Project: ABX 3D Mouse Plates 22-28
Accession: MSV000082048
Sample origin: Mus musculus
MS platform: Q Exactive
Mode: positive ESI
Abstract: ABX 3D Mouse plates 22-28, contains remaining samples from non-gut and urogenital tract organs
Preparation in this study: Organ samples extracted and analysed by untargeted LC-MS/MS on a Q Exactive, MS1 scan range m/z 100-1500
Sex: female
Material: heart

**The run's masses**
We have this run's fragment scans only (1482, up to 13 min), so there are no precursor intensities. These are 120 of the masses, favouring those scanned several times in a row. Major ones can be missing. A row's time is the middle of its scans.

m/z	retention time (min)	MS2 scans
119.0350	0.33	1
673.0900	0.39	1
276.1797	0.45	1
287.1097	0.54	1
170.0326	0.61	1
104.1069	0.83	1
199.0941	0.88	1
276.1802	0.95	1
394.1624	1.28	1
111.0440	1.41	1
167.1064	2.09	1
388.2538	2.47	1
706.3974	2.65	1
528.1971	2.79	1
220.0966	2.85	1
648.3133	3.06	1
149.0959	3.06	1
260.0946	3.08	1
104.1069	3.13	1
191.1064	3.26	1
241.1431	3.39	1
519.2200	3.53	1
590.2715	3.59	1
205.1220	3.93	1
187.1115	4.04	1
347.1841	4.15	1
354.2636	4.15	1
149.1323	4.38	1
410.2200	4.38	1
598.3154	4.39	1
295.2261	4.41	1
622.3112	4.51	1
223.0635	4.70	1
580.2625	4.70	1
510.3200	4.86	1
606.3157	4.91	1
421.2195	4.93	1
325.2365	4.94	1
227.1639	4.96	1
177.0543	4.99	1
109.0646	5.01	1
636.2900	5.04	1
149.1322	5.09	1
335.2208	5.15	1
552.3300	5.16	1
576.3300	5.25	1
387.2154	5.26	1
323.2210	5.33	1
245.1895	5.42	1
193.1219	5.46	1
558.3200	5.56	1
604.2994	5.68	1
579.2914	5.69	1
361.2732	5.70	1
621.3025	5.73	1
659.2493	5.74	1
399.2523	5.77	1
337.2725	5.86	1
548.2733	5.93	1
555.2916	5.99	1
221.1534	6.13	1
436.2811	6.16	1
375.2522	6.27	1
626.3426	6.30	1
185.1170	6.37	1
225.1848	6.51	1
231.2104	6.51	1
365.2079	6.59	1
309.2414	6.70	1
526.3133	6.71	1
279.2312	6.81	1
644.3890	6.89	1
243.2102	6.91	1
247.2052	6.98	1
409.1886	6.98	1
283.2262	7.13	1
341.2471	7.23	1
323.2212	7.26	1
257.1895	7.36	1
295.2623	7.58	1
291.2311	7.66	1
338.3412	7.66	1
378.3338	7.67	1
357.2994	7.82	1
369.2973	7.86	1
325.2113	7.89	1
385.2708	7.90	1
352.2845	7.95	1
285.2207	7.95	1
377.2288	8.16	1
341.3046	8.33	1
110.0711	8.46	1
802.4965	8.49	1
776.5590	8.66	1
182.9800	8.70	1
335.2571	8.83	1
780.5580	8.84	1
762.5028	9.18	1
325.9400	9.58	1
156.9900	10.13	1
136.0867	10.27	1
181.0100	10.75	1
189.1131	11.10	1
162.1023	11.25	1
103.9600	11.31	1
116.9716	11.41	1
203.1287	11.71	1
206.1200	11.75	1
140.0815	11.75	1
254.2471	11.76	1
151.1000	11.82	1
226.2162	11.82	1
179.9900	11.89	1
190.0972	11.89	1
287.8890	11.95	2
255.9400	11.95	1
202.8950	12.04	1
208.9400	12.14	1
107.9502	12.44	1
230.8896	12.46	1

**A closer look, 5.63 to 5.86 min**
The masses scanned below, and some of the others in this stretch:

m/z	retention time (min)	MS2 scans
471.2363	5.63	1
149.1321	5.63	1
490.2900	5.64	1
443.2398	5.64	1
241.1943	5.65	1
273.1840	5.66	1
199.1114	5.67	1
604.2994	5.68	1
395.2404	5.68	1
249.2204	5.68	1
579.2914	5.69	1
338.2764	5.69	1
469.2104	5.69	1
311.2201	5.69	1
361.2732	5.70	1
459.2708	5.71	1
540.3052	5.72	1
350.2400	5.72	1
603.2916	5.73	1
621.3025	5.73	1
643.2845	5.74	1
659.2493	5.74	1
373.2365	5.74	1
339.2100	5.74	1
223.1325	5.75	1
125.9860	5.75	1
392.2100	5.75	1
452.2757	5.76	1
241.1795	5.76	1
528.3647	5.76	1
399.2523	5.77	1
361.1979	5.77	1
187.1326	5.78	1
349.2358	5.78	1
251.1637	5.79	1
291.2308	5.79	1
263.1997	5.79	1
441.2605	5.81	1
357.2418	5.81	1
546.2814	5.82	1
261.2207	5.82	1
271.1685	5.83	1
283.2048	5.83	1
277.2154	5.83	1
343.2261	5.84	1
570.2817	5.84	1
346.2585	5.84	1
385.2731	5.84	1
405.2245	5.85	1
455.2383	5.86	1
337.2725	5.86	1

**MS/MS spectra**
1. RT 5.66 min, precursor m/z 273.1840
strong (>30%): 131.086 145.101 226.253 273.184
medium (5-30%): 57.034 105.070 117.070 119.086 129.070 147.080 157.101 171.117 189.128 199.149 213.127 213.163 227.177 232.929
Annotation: The ion is C18H25O2+. Estimated probability 0.95.
Annotated peaks: 57.034 C3H5O+; 105.070 C8H9+ (C10H16O2 lost); 117.070 C9H9+ (C9H16O2 lost); 119.086 C9H11+ (C9H14O2 lost); 129.070 C10H9+ (C8H16O2 lost); 131.086 C10H11+ (C8H14O2 lost); 145.101 C11H13+ (C7H12O2 lost); 147.080 C10H11O+ (C8H14O lost); 157.101 C12H13+ (C6H12O2 lost); 171.117 C13H15+ (C5H10O2 lost); 189.128 C13H17O+ (C5H8O lost); 199.149 C15H19+ (C3H6O2 lost); 213.127 C15H17O+ (C3H8O lost); 273.184 C18H25O2+ precursor

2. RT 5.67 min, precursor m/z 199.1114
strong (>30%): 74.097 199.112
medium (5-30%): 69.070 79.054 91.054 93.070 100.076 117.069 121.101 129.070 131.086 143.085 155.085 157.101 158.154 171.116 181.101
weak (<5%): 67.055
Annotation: The ion is C14H15O+. Estimated probability 0.99.
Annotated peaks: 67.055 C5H7+ (C9H8O lost); 69.070 C5H9+ (C9H6O lost); 79.054 C6H7+ (C8H8O lost); 91.054 C7H7+ (C7H8O lost); 93.070 C7H9+ (C7H6O lost); 117.069 C9H9+ (C5H6O lost); 129.070 C10H9+ (C4H6O lost); 131.086 C10H11+ (C4H4O lost); 143.085 C11H11+ (C3H4O lost); 155.085 C12H11+ (C2H4O lost); 157.101 C12H13+ (C2H2O lost); 171.116 C13H15+ (CO lost); 181.101 C14H13+ (H2O lost); 199.112 C14H15O+ precursor

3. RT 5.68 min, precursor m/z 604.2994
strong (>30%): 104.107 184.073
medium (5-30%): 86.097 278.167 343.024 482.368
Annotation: Ion formula probably C30H48NNaO8P+. Another ion of the same compound would help confirm this. Estimated probability 0.74.
Annotated peaks: 86.097 C5H12N+; 104.107 C5H14NO+

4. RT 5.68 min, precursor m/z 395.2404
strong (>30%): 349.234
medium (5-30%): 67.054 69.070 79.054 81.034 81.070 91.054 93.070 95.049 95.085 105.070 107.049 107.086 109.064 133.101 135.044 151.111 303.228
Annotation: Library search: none. No formula scored well. Neutral losses: CH2O2 to 349.234. Fragments with one fitting formula: 133.101 C10H13+, 107.086 C8H11+, 107.049 C7H7O+, 105.070 C8H9+, 95.085 C7H11+, 95.049 C6H7O+, 93.070 C7H9+, 91.054 C7H7+, 81.070 C6H9+, 81.034 C5H5O+, 79.054 C6H7+, 69.070 C5H9+, 67.054 C5H7+.

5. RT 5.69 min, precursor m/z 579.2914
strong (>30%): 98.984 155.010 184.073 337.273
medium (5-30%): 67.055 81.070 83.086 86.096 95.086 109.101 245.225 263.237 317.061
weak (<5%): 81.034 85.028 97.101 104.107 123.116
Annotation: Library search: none. No formula scored well. Fragments with one fitting formula: 109.101 C8H13+, 95.086 C7H11+, 86.096 C5H12N+, 83.086 C6H11+, 81.070 C6H9+, 67.055 C5H7+.

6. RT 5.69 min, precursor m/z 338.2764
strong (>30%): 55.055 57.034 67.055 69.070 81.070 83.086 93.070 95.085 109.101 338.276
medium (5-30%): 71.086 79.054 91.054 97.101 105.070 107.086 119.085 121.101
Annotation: Tentatively the lipid MG 18:2 (C21H38O4, [M+H-H2O]+). The selected precursor is its M+1 isotope peak. Estimated probability 0.65.

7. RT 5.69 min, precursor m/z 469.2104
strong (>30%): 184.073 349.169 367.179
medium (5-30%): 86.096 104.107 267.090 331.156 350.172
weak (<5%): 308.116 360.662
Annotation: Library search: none. Tentative formulas, best first: C21H33N4O6S+, score 0.20; C29H29N2O4+, score 0.15. Fragments with one fitting formula: 104.107 C5H14NO+, 86.096 C5H12N+. Possible markers: 104.107 (choline).

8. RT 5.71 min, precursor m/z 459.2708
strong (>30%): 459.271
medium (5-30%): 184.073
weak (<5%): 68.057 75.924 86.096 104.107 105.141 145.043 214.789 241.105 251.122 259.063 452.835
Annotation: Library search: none. No formula scored well. Fragments with one fitting formula: 104.107 C5H14NO+, 86.096 C5H12N+.

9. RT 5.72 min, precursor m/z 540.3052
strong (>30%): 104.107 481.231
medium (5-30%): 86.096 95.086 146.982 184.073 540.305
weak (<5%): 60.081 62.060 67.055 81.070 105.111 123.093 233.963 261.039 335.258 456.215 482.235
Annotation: Ion C26H48NNaO7P+, likely [M+Na]+ of C26H48NO7P; structure open. Estimated probability 0.97.
Annotated peaks: 86.096 C5H12N+; 95.086 C7H11+; 104.107 C5H14NO+; 146.982 C2H5NaO4P+; 481.231 C23H39NaO7P+ (C3H9N lost); 540.305 C26H48NNaO7P+ precursor

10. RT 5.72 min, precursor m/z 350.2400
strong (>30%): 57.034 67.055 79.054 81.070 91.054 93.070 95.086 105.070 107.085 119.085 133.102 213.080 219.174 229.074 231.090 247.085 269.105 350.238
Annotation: The ion is C21H33O4+. The selected precursor is its M+1 isotope peak. Estimated probability 0.97.

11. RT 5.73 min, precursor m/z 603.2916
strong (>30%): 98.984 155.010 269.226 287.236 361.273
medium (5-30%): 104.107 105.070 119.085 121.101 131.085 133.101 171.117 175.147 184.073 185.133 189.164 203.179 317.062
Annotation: Ion formula probably C29H48O11P+. Estimated probability 0.69.
Annotated peaks: 98.984 H4O4P+; 105.070 C8H9+; 119.085 C9H11+; 121.101 C9H13+; 131.085 C10H11+; 133.101 C10H13+; 155.010 C3H8O5P+; 171.117 C13H15+; 175.147 C13H19+; 185.133 C14H17+; 189.164 C14H21+; 203.179 C15H23+; 269.226 C20H29+; 287.236 C20H31O+; 317.062 C9H18O10P+; 361.273 C23H37O3+

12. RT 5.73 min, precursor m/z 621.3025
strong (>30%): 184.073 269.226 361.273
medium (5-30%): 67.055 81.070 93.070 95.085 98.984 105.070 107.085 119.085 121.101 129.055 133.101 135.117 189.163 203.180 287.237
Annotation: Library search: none. Tentative formulas, best first: C29H50O12P+, score 0.42; C34H46NaO9+, score 0.28. Fragments with one fitting formula: 135.117 C10H15+, 133.101 C10H13+, 129.055 C6H9O3+, 121.101 C9H13+, 119.085 C9H11+, 107.085 C8H11+, 105.070 C8H9+, 95.085 C7H11+, 93.070 C7H9+, 81.070 C6H9+, 67.055 C5H7+.

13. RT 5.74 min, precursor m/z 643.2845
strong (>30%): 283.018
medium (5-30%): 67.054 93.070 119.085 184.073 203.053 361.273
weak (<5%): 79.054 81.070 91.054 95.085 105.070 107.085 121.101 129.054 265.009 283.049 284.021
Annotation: Probably LPI 20:4, C29H49O12P, as [M+Na]+. Estimated probability 0.86.
Annotated peaks: 67.054 C5H7+; 93.070 C7H9+; 119.085 C9H11+; 203.053 C6H12NaO6+; 283.018 C6H13NaO9P+; 361.273 C23H37O3+

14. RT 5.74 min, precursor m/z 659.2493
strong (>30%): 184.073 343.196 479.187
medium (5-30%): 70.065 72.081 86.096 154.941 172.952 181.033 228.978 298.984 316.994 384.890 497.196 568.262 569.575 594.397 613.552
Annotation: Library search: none. No formula scored well. Neutral losses: C6H12O6 to 479.187. Fragments with one fitting formula: 86.096 C5H12N+, 70.065 C4H8N+.

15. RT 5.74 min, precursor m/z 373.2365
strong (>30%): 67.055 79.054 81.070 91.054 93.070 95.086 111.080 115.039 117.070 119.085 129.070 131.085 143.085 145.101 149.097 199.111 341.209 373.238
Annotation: The ion is C23H33O4+. Estimated probability 1.00.
Annotated peaks: 67.055 C5H7+; 79.054 C6H7+; 81.070 C6H9+; 91.054 C7H7+; 93.070 C7H9+; 95.086 C7H11+; 111.080 C7H11O+; 115.039 C5H7O3+; 117.070 C9H9+; 119.085 C9H11+; 129.070 C10H9+; 131.085 C10H11+; 143.085 C11H11+; 145.101 C11H13+; 149.097 C10H13O+; 199.111 C14H15O+ (C9H18O3 lost); 373.238 C23H33O4+ precursor

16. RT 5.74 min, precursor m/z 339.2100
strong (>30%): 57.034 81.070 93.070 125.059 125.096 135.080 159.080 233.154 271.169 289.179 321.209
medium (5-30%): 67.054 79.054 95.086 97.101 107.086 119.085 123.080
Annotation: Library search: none. No formula scored well. Fragments with one fitting formula: 135.080 C9H11O+, 125.096 C8H13O+, 125.059 C7H9O2+, 123.080 C8H11O+, 119.085 C9H11+, 107.086 C8H11+, 97.101 C7H13+, 95.086 C7H11+, 93.070 C7H9+, 81.070 C6H9+, 79.054 C6H7+, 67.054 C5H7+, 57.034 C3H5O+.

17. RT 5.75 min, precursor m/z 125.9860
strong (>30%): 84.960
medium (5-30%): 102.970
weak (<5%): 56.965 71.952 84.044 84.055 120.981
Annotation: Likely calcium adduct ion: CaC3H4NO2+. Estimated probability 0.65.

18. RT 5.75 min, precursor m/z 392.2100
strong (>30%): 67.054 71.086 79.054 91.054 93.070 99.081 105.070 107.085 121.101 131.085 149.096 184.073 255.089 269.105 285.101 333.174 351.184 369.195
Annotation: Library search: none. No formula scored well. Fragments with one fitting formula: 149.096 C10H13O+, 131.085 C10H11+, 121.101 C9H13+, 107.085 C8H11+, 105.070 C8H9+, 99.081 C6H11O+, 93.070 C7H9+, 91.054 C7H7+, 79.054 C6H7+, 71.086 C5H11+, 67.054 C5H7+. Possible markers: 91.054 (benzyl or tropylium).

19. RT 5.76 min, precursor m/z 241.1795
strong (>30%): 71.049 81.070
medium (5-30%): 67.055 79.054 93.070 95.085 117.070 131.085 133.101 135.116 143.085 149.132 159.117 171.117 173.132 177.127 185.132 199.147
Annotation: Ion C14H25O3+, likely [M+H]+ of C14H24O3; structure open. Estimated probability 0.85.
Annotated peaks: 67.055 C5H7+ (C9H18O3 lost); 71.049 C4H7O+ (C10H18O2 lost); 79.054 C6H7+ (C8H18O3 lost); 81.070 C6H9+ (C8H16O3 lost); 93.070 C7H9+ (C7H16O3 lost); 95.085 C7H11+ (C7H14O3 lost); 117.070 C9H9+; 131.085 C10H11+; 135.116 C10H15+ (C4H10O3 lost); 143.085 C11H11+; 149.132 C11H17+ (C3H8O3 lost); 159.117 C12H15+; 171.117 C13H15+; 173.132 C13H17+; 177.127 C12H17O+
Possible structures for C14H24O3 [M+H]+ (probability): methyl 12-methoxydodeca-9,11-dienoate, COC=CC=CCCCCCCCC(=O)OC (0.21); not listed (0.79)

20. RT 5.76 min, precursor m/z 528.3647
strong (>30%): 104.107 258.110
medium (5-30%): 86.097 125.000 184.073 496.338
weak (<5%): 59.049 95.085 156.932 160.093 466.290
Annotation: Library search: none. Tentative formulas, best first: C25H55NO8P+, score 0.53. If right, neutral C25H54NO8P, [M+H]+. Under C25H55NO8P+: assigned product ions: 496.338 C24H51NO7P+, 258.110 C8H21NO6P+, 184.073 C5H15NO4P+, 125.000 C2H6O4P+, 104.107 C5H14NO+, 86.097 C5H12N+.

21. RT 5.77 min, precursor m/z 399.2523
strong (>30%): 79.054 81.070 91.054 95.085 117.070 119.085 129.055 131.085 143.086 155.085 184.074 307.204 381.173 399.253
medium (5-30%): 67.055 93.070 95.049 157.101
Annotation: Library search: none. No formula scored well. Fragments with one fitting formula: 157.101 C12H13+, 155.085 C12H11+, 143.086 C11H11+, 131.085 C10H11+, 129.055 C6H9O3+, 119.085 C9H11+, 117.070 C9H9+, 95.085 C7H11+, 95.049 C6H7O+, 93.070 C7H9+, 91.054 C7H7+, 81.070 C6H9+, 79.054 C6H7+, 67.055 C5H7+. Possible markers: 91.054 (benzyl or tropylium).

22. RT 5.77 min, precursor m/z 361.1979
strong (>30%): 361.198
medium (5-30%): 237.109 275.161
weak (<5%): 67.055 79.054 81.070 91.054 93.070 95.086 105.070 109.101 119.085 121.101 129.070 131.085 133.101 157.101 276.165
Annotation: Ion formula probably C19H30NaO5+. This scan alone may not settle the call. Estimated probability 0.79.
Annotated peaks: 67.055 C5H7+; 79.054 C6H7+; 81.070 C6H9+; 91.054 C7H7+; 93.070 C7H9+; 95.086 C7H11+; 105.070 C8H9+; 109.101 C8H13+; 119.085 C9H11+; 121.101 C9H13+; 129.070 C10H9+; 131.085 C10H11+; 133.101 C10H13+; 237.109 C11H18NaO4+ (C8H12O lost); 275.161 C15H24NaO3+ (C4H6O2 lost); 361.198 C19H30NaO5+ precursor

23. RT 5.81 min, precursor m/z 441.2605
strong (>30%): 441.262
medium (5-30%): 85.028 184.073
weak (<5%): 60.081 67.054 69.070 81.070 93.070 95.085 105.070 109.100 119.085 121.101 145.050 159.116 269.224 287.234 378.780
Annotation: Ion formula probably C27H37O5+. This scan alone may not settle the call. Estimated probability 0.68.
Annotated peaks: 67.054 C5H7+; 69.070 C5H9+; 81.070 C6H9+; 85.028 C4H5O2+; 93.070 C7H9+; 95.085 C7H11+; 105.070 C8H9+; 121.101 C9H13+; 441.262 C27H37O5+ precursor

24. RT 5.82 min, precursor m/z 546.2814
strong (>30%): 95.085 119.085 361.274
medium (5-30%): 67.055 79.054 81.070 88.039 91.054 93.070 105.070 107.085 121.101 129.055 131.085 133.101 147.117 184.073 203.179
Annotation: Tentatively the lipid LPS 20:4 (C26H44NO9P, [M+H]+). Estimated probability 0.51.
Annotated peaks: 67.055 C5H7+; 79.054 C6H7+; 81.070 C6H9+; 88.039 C3H6NO2+; 91.054 C7H7+; 93.070 C7H9+; 95.085 C7H11+; 105.070 C8H9+; 107.085 C8H11+; 119.085 C9H11+; 121.101 C9H13+; 129.055 C6H9O3+; 131.085 C10H11+; 133.101 C10H13+; 147.117 C11H15+; 184.073 C5H15NO4P+; 203.179 C15H23+; 361.274 C23H37O3+ (C3H8NO6P lost)

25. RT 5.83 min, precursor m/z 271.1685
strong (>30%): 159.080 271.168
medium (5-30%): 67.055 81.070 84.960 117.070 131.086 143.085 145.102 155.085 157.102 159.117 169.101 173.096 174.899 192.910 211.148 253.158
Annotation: The ion is C18H23O2+. This scan alone may not settle the call. Estimated probability 0.95.
Annotated peaks: 67.055 C5H7+; 81.070 C6H9+ (C12H14O2 lost); 117.070 C9H9+ (C9H14O2 lost); 131.086 C10H11+ (C8H12O2 lost); 143.085 C11H11+ (C7H12O2 lost); 145.102 C11H13+ (C7H10O2 lost); 155.085 C12H11+ (C6H12O2 lost); 157.102 C12H13+ (C6H10O2 lost); 159.080 C11H11O+ (C7H12O lost); 159.117 C12H15+ (C6H8O2 lost); 169.101 C13H13+ (C5H10O2 lost); 173.096 C12H13O+ (C6H10O lost); 211.148 C16H19+ (C2H4O2 lost); 253.158 C18H21O+ (H2O lost); 271.168 C18H23O2+ precursor

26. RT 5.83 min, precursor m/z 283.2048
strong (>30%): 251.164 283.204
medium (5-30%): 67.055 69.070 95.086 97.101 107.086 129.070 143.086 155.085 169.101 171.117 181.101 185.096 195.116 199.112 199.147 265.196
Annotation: The ion is C20H27O+. Estimated probability 0.98.
Annotated peaks: 67.055 C5H7+; 69.070 C5H9+; 95.086 C7H11+ (C13H16O lost); 97.101 C7H13+ (C13H14O lost); 107.086 C8H11+ (C12H16O lost); 129.070 C10H9+ (C10H18O lost); 143.086 C11H11+ (C9H16O lost); 155.085 C12H11+ (C8H16O lost); 169.101 C13H13+ (C7H14O lost); 171.117 C13H15+ (C7H12O lost); 181.101 C14H13+ (C6H14O lost); 185.096 C13H13O+ (C7H14 lost); 195.116 C15H15+ (C5H12O lost); 199.112 C14H15O+ (C6H12 lost); 199.147 C15H19+ (C5H8O lost); 283.204 C20H27O+ precursor

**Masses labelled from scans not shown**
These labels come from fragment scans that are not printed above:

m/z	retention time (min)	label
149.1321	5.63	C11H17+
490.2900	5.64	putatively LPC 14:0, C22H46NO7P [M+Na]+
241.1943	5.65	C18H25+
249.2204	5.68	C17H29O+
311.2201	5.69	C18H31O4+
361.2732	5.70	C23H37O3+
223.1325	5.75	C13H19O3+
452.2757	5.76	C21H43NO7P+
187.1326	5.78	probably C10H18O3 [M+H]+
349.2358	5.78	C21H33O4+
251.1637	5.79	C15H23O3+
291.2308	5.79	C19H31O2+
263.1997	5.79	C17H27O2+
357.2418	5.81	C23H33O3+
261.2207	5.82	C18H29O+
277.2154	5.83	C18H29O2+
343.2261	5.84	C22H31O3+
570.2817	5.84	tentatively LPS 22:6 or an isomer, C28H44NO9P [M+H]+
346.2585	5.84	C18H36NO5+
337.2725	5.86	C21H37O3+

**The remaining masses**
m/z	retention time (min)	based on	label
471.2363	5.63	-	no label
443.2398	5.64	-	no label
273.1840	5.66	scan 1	C18H25O2+
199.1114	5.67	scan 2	C14H15O+
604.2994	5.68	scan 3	tentatively C30H48NNaO8P+
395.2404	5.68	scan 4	no label
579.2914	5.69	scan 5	no label
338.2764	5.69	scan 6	perhaps an isotope peak of C21H37O3+
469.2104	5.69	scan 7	no label
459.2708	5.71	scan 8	no label
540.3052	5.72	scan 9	probably C26H48NO7P [M+Na]+
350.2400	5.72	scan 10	perhaps an isotope peak of C21H33O4+
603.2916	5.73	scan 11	tentatively C29H48O11P+
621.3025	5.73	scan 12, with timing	probably [M+H]+ of the molecule that gives 643.2845 (likely LPI 20:4)
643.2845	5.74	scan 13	likely LPI 20:4, C29H49O12P [M+Na]+
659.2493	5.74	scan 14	no label
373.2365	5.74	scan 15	C23H33O4+
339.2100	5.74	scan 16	no label
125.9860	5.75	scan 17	probably a calcium adduct ion
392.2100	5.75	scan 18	no label
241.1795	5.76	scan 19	probably C14H24O3 [M+H]+
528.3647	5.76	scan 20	no label
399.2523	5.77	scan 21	no label
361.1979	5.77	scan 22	tentatively C19H30NaO5+
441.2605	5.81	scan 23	tentatively C27H37O5+
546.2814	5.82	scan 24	tentatively LPS 20:4, C26H44NO9P [M+H]+
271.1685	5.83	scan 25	probably C18H23O2+
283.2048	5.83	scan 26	C20H27O+
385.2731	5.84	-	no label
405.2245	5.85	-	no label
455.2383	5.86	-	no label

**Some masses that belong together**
- At 5.74 min, 2 masses probably come from one molecule, likely LPI 20:4 (C29H49O12P): 643.2845 [M+Na]+ and 621.3025 [M+H]+.